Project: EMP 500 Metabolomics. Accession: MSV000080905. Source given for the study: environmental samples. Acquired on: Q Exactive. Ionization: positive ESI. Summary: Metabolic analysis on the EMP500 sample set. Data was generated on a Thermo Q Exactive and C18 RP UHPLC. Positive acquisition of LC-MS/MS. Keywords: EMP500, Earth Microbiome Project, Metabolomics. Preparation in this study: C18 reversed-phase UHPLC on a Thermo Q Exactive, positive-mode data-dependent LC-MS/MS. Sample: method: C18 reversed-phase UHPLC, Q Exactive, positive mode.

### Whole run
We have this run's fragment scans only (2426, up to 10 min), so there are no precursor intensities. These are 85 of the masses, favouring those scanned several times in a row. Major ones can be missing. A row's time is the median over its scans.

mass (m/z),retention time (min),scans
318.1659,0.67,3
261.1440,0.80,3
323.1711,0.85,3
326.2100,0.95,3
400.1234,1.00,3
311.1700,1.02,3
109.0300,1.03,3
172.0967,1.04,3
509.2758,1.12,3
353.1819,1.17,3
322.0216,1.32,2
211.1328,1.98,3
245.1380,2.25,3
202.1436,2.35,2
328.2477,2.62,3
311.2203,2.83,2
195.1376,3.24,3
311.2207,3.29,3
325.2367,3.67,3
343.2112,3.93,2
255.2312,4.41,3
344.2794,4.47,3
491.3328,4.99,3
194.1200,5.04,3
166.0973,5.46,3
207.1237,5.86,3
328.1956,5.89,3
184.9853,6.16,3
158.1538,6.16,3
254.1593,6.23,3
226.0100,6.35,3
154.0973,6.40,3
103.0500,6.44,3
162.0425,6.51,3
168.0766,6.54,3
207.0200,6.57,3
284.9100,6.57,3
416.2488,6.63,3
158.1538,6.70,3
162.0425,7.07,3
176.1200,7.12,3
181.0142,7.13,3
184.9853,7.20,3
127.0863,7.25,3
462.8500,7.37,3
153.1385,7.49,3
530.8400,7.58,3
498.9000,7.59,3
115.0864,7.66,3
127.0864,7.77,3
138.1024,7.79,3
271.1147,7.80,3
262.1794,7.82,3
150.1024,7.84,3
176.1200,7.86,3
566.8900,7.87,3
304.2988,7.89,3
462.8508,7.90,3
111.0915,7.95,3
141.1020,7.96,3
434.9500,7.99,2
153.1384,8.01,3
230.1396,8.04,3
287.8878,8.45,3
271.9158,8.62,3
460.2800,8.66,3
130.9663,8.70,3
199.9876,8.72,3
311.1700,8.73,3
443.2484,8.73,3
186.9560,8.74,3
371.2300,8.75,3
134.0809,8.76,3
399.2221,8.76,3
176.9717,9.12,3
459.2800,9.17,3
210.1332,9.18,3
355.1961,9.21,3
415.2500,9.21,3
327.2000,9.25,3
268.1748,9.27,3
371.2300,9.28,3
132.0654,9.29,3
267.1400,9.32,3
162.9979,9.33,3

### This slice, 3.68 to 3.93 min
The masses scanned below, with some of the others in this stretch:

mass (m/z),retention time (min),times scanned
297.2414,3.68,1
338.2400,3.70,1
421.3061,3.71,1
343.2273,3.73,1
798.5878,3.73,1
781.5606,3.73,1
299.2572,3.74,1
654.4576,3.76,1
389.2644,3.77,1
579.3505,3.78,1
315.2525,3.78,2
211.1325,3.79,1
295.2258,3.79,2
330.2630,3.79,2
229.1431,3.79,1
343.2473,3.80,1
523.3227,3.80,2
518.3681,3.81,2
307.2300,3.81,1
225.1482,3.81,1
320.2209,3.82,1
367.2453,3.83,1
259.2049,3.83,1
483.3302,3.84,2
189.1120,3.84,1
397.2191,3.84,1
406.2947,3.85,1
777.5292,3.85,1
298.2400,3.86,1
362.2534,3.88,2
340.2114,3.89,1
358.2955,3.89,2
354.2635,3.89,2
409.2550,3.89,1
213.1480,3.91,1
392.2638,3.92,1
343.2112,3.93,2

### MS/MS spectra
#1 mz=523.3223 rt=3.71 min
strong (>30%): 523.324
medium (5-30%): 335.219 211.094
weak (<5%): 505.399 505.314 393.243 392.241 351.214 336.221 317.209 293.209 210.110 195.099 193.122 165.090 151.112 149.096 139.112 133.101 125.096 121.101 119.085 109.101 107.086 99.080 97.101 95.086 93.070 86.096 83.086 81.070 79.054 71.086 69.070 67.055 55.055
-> Ion C27H48NaO8+, likely [M+Na]+ of C27H48O8; structure open.
Peaks: 55.055 C4H7+; 67.055 C5H7+; 69.070 C5H9+; 71.086 C5H11+; 79.054 C6H7+; 81.070 C6H9+; 83.086 C6H11+; 93.070 C7H9+; 95.086 C7H11+; 97.101 C7H13+; 99.080 C6H11O+; 107.086 C8H11+; 109.101 C8H13+; 119.085 C9H11+; 121.101 C9H13+; 125.096 C8H13O+; 133.101 C10H13+; 139.112 C9H15O+; 149.096 C10H13O+; 151.112 C10H15O+; 165.090 C10H13O2+; 193.122 C12H17O2+; 195.099 C9H16NaO3+; 211.094 C9H16NaO4+; 293.209 C16H30NaO3+; 317.209 C18H30NaO3+; 335.219 C18H32NaO4+; 351.214 C18H32NaO5+; 505.314 C27H46NaO7+; 523.324 C27H48NaO8+ precursor

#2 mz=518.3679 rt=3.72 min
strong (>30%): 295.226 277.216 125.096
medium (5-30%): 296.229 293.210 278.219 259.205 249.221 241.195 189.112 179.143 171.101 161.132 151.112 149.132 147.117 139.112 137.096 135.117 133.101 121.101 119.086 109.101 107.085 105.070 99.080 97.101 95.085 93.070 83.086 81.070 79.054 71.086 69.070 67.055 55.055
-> Comes out with scan 1, and together they fit one molecule, C27H48O8, as [M+Na]+ there and [M+NH4]+ here. That would make the ion C27H52NO8+.
Peaks: 55.055 C4H7+; 67.055 C5H7+; 69.070 C5H9+; 71.086 C5H11+; 79.054 C6H7+; 81.070 C6H9+; 83.086 C6H11+; 93.070 C7H9+; 95.085 C7H11+; 97.101 C7H13+; 99.080 C6H11O+; 105.070 C8H9+; 107.085 C8H11+; 109.101 C8H13+; 119.086 C9H11+; 121.101 C9H13+; 125.096 C8H13O+; 133.101 C10H13+; 135.117 C10H15+; 137.096 C9H13O+; 139.112 C9H15O+; 147.117 C11H15+; 149.132 C11H17+; 151.112 C10H15O+; 161.132 C12H17+; 171.101 C9H15O3+; 179.143 C12H19O+; 189.112 C9H17O4+; 241.195 C18H25+; 249.221 C17H29O+; 259.205 C18H27O+; 277.216 C18H29O2+; 295.226 C18H31O3+

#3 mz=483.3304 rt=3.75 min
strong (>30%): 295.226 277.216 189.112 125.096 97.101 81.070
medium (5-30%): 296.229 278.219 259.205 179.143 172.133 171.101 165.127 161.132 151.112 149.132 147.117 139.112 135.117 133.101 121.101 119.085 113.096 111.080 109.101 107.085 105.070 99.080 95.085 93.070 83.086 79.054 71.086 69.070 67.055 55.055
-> Ion formula probably C27H47O7+. This spectrum alone may not be enough to confirm it.
Peaks: 55.055 C4H7+; 67.055 C5H7+; 69.070 C5H9+; 71.086 C5H11+; 79.054 C6H7+; 81.070 C6H9+; 83.086 C6H11+; 93.070 C7H9+; 95.085 C7H11+; 97.101 C7H13+; 99.080 C6H11O+; 105.070 C8H9+; 107.085 C8H11+; 109.101 C8H13+; 111.080 C7H11O+; 113.096 C7H13O+; 119.085 C9H11+; 121.101 C9H13+; 125.096 C8H13O+; 133.101 C10H13+; 135.117 C10H15+; 139.112 C9H15O+; 147.117 C11H15+; 149.132 C11H17+; 151.112 C10H15O+; 161.132 C12H17+; 165.127 C11H17O+; 171.101 C9H15O3+; 179.143 C12H19O+; 189.112 C9H17O4+; 259.205 C18H27O+; 277.216 C18H29O2+; 295.226 C18H31O3+

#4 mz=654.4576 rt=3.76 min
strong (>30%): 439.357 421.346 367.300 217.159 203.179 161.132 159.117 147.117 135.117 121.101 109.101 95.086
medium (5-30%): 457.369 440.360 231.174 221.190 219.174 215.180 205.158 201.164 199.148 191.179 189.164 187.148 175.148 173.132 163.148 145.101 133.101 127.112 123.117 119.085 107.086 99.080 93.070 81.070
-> Ion C36H64NO9+, likely [M+NH4]+ of C36H60O9; structure open.
Peaks: 81.070 C6H9+; 93.070 C7H9+; 95.086 C7H11+; 99.080 C6H11O+; 107.086 C8H11+; 109.101 C8H13+; 119.085 C9H11+; 121.101 C9H13+; 123.117 C9H15+; 127.112 C8H15O+; 133.101 C10H13+; 135.117 C10H15+; 145.101 C11H13+; 147.117 C11H15+; 159.117 C12H15+; 161.132 C12H17+; 163.148 C12H19+; 173.132 C13H17+; 175.148 C13H19+; 187.148 C14H19+; 189.164 C14H21+; 191.179 C14H23+; 199.148 C15H19+; 201.164 C15H21+; 203.179 C15H23+; 205.158 C14H21O+; 215.180 C16H23+; 217.159 C15H21O+; 219.174 C15H23O+; 221.190 C15H25O+; 231.174 C16H23O+; 457.369 C30H49O3+

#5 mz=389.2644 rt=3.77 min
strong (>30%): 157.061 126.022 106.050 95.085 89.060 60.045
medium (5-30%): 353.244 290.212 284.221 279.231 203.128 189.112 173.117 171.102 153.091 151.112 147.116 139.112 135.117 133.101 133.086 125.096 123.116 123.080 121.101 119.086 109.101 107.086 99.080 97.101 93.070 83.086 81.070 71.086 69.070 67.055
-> Ion formula probably C19H37N2O6+.
Peaks: 60.045 C2H6NO+; 67.055 C5H7+; 69.070 C5H9+; 71.086 C5H11+; 81.070 C6H9+; 83.086 C6H11+; 89.060 C4H9O2+; 93.070 C7H9+; 95.085 C7H11+; 97.101 C7H13+; 99.080 C6H11O+; 106.050 C3H8NO3+; 107.086 C8H11+; 109.101 C8H13+; 119.086 C9H11+; 121.101 C9H13+; 123.080 C8H11O+; 123.116 C9H15+; 125.096 C8H13O+; 133.086 C6H13O3+; 133.101 C10H13+; 135.117 C10H15+; 139.112 C9H15O+; 147.116 C11H15+; 151.112 C10H15O+; 153.091 C9H13O2+; 157.061 C6H9N2O3+; 171.102 C9H15O3+; 173.117 C9H17O3+; 189.112 C9H17O4+; 203.128 C10H19O4+; 279.231 C18H31O2+; 284.221 C16H30NO3+; 290.212 C18H28NO2+; 353.244 C19H33N2O4+

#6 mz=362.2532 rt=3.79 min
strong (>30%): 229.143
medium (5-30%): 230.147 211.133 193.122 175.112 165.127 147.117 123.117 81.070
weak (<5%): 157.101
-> Ion C18H36NO6+, likely [M+NH4]+ of C18H32O6; structure open.
Peaks: 81.070 C6H9+; 123.117 C9H15+; 147.117 C11H15+; 157.101 C12H13+; 165.127 C11H17O+; 175.112 C12H15O+; 193.122 C12H17O2+; 229.143 C12H21O4+

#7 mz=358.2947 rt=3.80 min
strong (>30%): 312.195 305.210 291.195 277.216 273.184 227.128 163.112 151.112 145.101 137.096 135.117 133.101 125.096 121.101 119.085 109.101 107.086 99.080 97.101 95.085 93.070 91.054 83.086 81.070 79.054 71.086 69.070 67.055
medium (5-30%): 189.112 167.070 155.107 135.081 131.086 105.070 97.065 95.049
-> Ion C20H40NO4+, likely [M+NH4]+ of C20H36O4; structure open.
Peaks: 67.055 C5H7+; 69.070 C5H9+; 71.086 C5H11+; 79.054 C6H7+; 81.070 C6H9+; 83.086 C6H11+; 91.054 C7H7+; 93.070 C7H9+; 95.049 C6H7O+; 95.085 C7H11+; 97.065 C6H9O+; 97.101 C7H13+; 99.080 C6H11O+; 105.070 C8H9+; 107.086 C8H11+; 109.101 C8H13+; 119.085 C9H11+; 121.101 C9H13+; 125.096 C8H13O+; 131.086 C10H11+; 133.101 C10H13+; 135.081 C9H11O+; 135.117 C10H15+; 137.096 C9H13O+; 145.101 C11H13+; 151.112 C10H15O+; 155.107 C9H15O2+; 163.112 C11H15O+; 167.070 C9H11O3+; 189.112 C9H17O4+; 277.216 C18H29O2+

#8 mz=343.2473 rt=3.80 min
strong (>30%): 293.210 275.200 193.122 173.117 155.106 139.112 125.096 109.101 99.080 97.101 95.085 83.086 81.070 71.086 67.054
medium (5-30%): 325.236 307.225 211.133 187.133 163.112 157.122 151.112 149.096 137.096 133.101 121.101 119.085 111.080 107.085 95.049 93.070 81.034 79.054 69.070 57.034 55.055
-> Tentatively the lipid FA 18:2;O3 methyl ester (C19H34O5, [M+H]+).
Peaks: 55.055 C4H7+; 57.034 C3H5O+; 67.054 C5H7+; 69.070 C5H9+; 71.086 C5H11+; 79.054 C6H7+; 81.034 C5H5O+; 81.070 C6H9+; 83.086 C6H11+; 93.070 C7H9+; 95.049 C6H7O+; 95.085 C7H11+; 97.101 C7H13+; 99.080 C6H11O+; 107.085 C8H11+; 109.101 C8H13+; 111.080 C7H11O+; 119.085 C9H11+; 121.101 C9H13+; 125.096 C8H13O+; 133.101 C10H13+; 137.096 C9H13O+; 139.112 C9H15O+; 149.096 C10H13O+; 151.112 C10H15O+; 155.106 C9H15O2+; 157.122 C9H17O2+; 163.112 C11H15O+; 173.117 C9H17O3+; 187.133 C10H19O3+; 211.133 C12H19O3+; 275.200 C18H27O2+; 293.210 C18H29O3+; 325.236 C19H33O4+

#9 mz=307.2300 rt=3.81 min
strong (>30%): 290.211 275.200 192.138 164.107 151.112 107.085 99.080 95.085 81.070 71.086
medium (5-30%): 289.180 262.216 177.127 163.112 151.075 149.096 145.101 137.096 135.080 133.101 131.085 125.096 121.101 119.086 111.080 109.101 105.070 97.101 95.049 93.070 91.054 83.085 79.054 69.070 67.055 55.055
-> Small ions: 107.085 C8H11+, 105.070 C8H9+, 97.101 C7H13+, 95.085 C7H11+, 93.070 C7H9+, 91.054 C7H7+, 83.085 C6H11+, 81.070 C6H9+, 79.054 C6H7+, 71.086 C5H11+, 69.070 C5H9+, 67.055 C5H7+, 55.055 C4H7+. Formula: undetermined. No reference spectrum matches.

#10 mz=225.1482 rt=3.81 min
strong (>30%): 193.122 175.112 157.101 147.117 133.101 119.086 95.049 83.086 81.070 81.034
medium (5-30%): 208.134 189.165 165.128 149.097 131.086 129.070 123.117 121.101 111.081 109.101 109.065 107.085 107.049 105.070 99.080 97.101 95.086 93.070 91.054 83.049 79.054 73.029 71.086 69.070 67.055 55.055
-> Level 3: related to the [M+H]+ ion of Jasmonic acid, CCC=CCC1C(=O)CCC1CC(=O)O, with +CH2 (+14.0157 Da). Ion C13H21O3+, neutral C13H20O3. The link is tentative.
Peaks: 55.055 C4H7+; 67.055 C5H7+; 69.070 C5H9+; 71.086 C5H11+; 79.054 C6H7+; 81.034 C5H5O+; 81.070 C6H9+; 83.049 C5H7O+; 83.086 C6H11+; 91.054 C7H7+; 93.070 C7H9+; 95.049 C6H7O+; 95.086 C7H11+; 97.101 C7H13+; 99.080 C6H11O+; 105.070 C8H9+; 107.049 C7H7O+; 107.085 C8H11+; 109.065 C7H9O+; 109.101 C8H13+; 111.081 C7H11O+; 119.086 C9H11+; 121.101 C9H13+; 123.117 C9H15+; 129.070 C10H9+; 131.086 C10H11+; 133.101 C10H13+; 147.117 C11H15+; 165.128 C11H17O+

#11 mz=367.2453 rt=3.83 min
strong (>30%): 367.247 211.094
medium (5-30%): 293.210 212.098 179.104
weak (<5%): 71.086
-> Ion C19H36NaO5+, likely [M+Na]+ of C19H36O5; structure open.
Peaks: 71.086 C5H11+; 179.104 C9H16NaO2+; 211.094 C9H16NaO4+; 367.247 C19H36NaO5+ precursor
Candidates for C19H36O5 [M+Na]+, with the chance of each: bempedoic acid, CC(C)(CCCCCC(O)CCCCCC(C)(C)C(=O)O)C(=O)O 0.14; CCCCCCCCCC1OOC(CCCCCCCC(=O)O)O1 (in silico) 0.10; not listed 0.76

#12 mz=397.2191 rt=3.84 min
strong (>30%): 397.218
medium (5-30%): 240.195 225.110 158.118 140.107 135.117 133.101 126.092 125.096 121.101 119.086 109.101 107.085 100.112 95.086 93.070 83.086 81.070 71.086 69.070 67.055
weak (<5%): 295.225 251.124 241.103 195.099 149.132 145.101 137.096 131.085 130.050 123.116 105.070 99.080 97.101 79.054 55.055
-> Ion formula probably C19H34NaO7+. This ion alone may not settle the call.
Peaks: 55.055 C4H7+; 67.055 C5H7+; 69.070 C5H9+; 71.086 C5H11+; 79.054 C6H7+; 81.070 C6H9+; 83.086 C6H11+; 93.070 C7H9+; 95.086 C7H11+; 97.101 C7H13+; 99.080 C6H11O+; 105.070 C8H9+; 107.085 C8H11+; 109.101 C8H13+; 119.086 C9H11+; 121.101 C9H13+; 123.116 C9H15+; 125.096 C8H13O+; 131.085 C10H11+; 133.101 C10H13+; 135.117 C10H15+; 137.096 C9H13O+; 145.101 C11H13+; 149.132 C11H17+; 195.099 C9H16NaO3+; 225.110 C10H18NaO4+; 241.103 C10H18NaO5+; 251.124 C12H20NaO4+; 397.218 C19H34NaO7+ precursor

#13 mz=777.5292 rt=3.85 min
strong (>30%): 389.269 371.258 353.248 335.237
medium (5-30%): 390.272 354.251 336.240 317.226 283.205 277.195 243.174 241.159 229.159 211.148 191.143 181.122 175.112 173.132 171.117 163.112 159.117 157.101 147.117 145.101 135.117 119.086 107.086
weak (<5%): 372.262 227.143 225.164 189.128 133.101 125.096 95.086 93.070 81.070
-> Ion formula probably C48H73O8+.
Peaks: 81.070 C6H9+; 93.070 C7H9+; 95.086 C7H11+; 107.086 C8H11+; 119.086 C9H11+; 125.096 C8H13O+; 133.101 C10H13+; 135.117 C10H15+; 145.101 C11H13+; 147.117 C11H15+; 157.101 C12H13+; 159.117 C12H15+; 163.112 C11H15O+; 171.117 C13H15+; 173.132 C13H17+; 175.112 C12H15O+; 181.122 C11H17O2+; 189.128 C13H17O+; 191.143 C13H19O+; 211.148 C16H19+; 225.164 C17H21+; 227.143 C16H19O+; 229.159 C16H21O+; 241.159 C17H21O+; 243.174 C17H23O+; 277.195 C21H25+; 283.205 C20H27O+; 317.226 C24H29+; 335.237 C24H31O+; 353.248 C24H33O2+; 371.258 C24H35O3+; 389.269 C24H37O4+

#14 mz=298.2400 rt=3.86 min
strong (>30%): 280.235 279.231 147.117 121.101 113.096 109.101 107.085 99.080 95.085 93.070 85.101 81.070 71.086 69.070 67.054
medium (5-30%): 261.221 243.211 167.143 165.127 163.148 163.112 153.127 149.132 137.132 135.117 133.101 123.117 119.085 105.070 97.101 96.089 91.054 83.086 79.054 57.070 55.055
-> Small ions: 97.101 C7H13+, 95.085 C7H11+, 93.070 C7H9+, 91.054 C7H7+, 85.101 C6H13+, 83.086 C6H11+, 81.070 C6H9+, 79.054 C6H7+, 71.086 C5H11+, 69.070 C5H9+, 67.054 C5H7+, 57.070 C4H9+, 55.055 C4H7+. Formula: undetermined. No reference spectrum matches.

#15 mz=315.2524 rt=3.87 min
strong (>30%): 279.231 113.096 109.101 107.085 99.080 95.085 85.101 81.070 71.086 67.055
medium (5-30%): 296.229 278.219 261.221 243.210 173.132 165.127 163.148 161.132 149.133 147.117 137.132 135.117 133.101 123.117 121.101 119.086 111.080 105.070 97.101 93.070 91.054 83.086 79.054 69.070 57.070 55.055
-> Ion C18H35O4+, likely [M+H]+ of C18H34O4; structure open.
Peaks: 55.055 C4H7+; 57.070 C4H9+; 67.055 C5H7+; 69.070 C5H9+; 71.086 C5H11+; 79.054 C6H7+; 81.070 C6H9+; 83.086 C6H11+; 85.101 C6H13+; 91.054 C7H7+; 93.070 C7H9+; 95.085 C7H11+; 97.101 C7H13+; 99.080 C6H11O+; 105.070 C8H9+; 107.085 C8H11+; 109.101 C8H13+; 111.080 C7H11O+; 113.096 C7H13O+; 119.086 C9H11+; 121.101 C9H13+; 123.117 C9H15+; 133.101 C10H13+; 135.117 C10H15+; 137.132 C10H17+; 147.117 C11H15+; 149.133 C11H17+; 161.132 C12H17+; 163.148 C12H19+; 165.127 C11H17O+; 173.132 C13H17+; 243.210 C18H27+; 261.221 C18H29O+; 279.231 C18H31O2+

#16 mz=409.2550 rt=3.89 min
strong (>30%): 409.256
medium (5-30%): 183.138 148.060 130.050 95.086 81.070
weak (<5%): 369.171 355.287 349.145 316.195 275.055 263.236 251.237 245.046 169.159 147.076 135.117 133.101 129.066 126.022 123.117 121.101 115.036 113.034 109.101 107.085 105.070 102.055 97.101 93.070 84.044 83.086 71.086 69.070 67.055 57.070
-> Small ions: 169.159 C11H21O+, 147.076 C5H11N2O3+, 135.117 C10H15+, 133.101 C10H13+, 130.050 C5H8NO3+, 129.066 C5H9N2O2+, 123.117 C9H15+, 121.101 C9H13+, 113.034 C4H5N2O2+, 109.101 C8H13+, 107.085 C8H11+, 105.070 C8H9+, 102.055 C4H8NO2+, 97.101 C7H13+, 95.086 C7H11+, 93.070 C7H9+, 84.044 C4H6NO+, 83.086 C6H11+, 81.070 C6H9+, 71.086 C5H11+, 69.070 C5H9+, 67.055 C5H7+, 57.070 C4H9+. Formula: undetermined. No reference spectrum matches.

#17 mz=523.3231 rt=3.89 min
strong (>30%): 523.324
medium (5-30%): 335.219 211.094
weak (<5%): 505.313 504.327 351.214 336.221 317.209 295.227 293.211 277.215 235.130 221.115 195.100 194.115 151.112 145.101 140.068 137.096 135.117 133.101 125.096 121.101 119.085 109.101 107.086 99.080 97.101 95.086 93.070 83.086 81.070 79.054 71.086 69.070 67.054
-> Ion C27H48NaO8+, likely [M+Na]+ of C27H48O8; structure open.
Peaks: 67.054 C5H7+; 69.070 C5H9+; 71.086 C5H11+; 79.054 C6H7+; 81.070 C6H9+; 83.086 C6H11+; 93.070 C7H9+; 95.086 C7H11+; 97.101 C7H13+; 99.080 C6H11O+; 107.086 C8H11+; 109.101 C8H13+; 119.085 C9H11+; 121.101 C9H13+; 125.096 C8H13O+; 133.101 C10H13+; 135.117 C10H15+; 137.096 C9H13O+; 145.101 C11H13+; 151.112 C10H15O+; 195.100 C9H16NaO3+; 211.094 C9H16NaO4+; 221.115 C11H18NaO3+; 235.130 C12H20NaO3+; 293.211 C18H29O3+; 295.227 C18H31O3+; 317.209 C18H30NaO3+; 335.219 C18H32NaO4+; 351.214 C18H32NaO5+; 505.313 C27H46NaO7+; 523.324 C27H48NaO8+ precursor

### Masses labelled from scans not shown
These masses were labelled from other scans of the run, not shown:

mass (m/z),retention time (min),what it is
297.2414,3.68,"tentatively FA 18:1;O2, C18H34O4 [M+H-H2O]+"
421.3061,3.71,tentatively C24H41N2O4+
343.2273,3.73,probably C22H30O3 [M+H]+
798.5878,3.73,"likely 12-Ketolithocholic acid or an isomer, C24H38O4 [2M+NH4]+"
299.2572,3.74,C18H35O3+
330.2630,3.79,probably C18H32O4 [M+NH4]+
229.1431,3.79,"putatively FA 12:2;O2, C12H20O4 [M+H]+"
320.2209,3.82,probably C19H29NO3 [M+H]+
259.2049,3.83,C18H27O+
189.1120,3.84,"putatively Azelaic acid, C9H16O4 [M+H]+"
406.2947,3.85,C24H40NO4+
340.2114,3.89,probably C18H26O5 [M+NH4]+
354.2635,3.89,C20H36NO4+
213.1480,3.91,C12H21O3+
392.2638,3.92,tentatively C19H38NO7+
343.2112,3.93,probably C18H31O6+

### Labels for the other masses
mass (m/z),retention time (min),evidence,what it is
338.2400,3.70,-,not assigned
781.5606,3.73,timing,probably [2M+H]+ of the molecule that gives 798.5878 (likely 12-Ketolithocholic acid or an isomer)
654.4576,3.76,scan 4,probably C36H60O9 [M+NH4]+
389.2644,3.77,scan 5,tentatively C19H37N2O6+
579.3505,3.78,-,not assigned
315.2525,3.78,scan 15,probably C18H34O4 [M+H]+
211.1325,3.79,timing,probably [M+H-H2O]+ of the molecule that gives 229.1431 (putatively FA 12:2;O2)
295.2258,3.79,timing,probably [M+H-H2O]+ of the molecule that gives 330.2630 (C18H32O4)
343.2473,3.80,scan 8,"tentatively FA 18:2;O3 methyl ester, C19H34O5 [M+H]+"
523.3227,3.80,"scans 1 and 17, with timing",probably [M+Na]+ of the molecule that gives 518.3681 (C27H48O8)
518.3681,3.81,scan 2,probably C27H48O8 [M+NH4]+
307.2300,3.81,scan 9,not assigned
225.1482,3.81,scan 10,probably C13H20O3 [M+H]+
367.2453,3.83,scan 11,probably C19H36O5 [M+Na]+
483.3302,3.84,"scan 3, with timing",probably [M+H-H2O]+ of the molecule that gives 518.3681 (C27H48O8)
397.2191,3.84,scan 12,tentatively C19H34NaO7+
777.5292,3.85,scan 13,tentatively C48H73O8+
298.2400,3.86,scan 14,not assigned
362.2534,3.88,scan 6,probably C18H32O6 [M+NH4]+
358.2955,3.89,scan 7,probably C20H36O4 [M+NH4]+
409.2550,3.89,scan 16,not assigned

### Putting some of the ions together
- At 3.73 min, 2 masses probably come from one molecule, likely 12-Ketolithocholic acid or an isomer (C24H38O4): 798.5878 [2M+NH4]+ and 781.5606 [2M+H]+.
- At 3.79 min, 2 masses probably come from one molecule, C18H32O4: 330.2630 [M+NH4]+ and 295.2258 [M+H-H2O]+.
- At 3.79 min, 2 masses probably come from one molecule, putatively FA 12:2;O2 (C12H20O4): 229.1431 [M+H]+ and 211.1325 [M+H-H2O]+.
- At 3.81 min, 3 masses probably come from one molecule, C27H48O8: 518.3681 [M+NH4]+, 523.3227 [M+Na]+ and 483.3302 [M+H-H2O]+.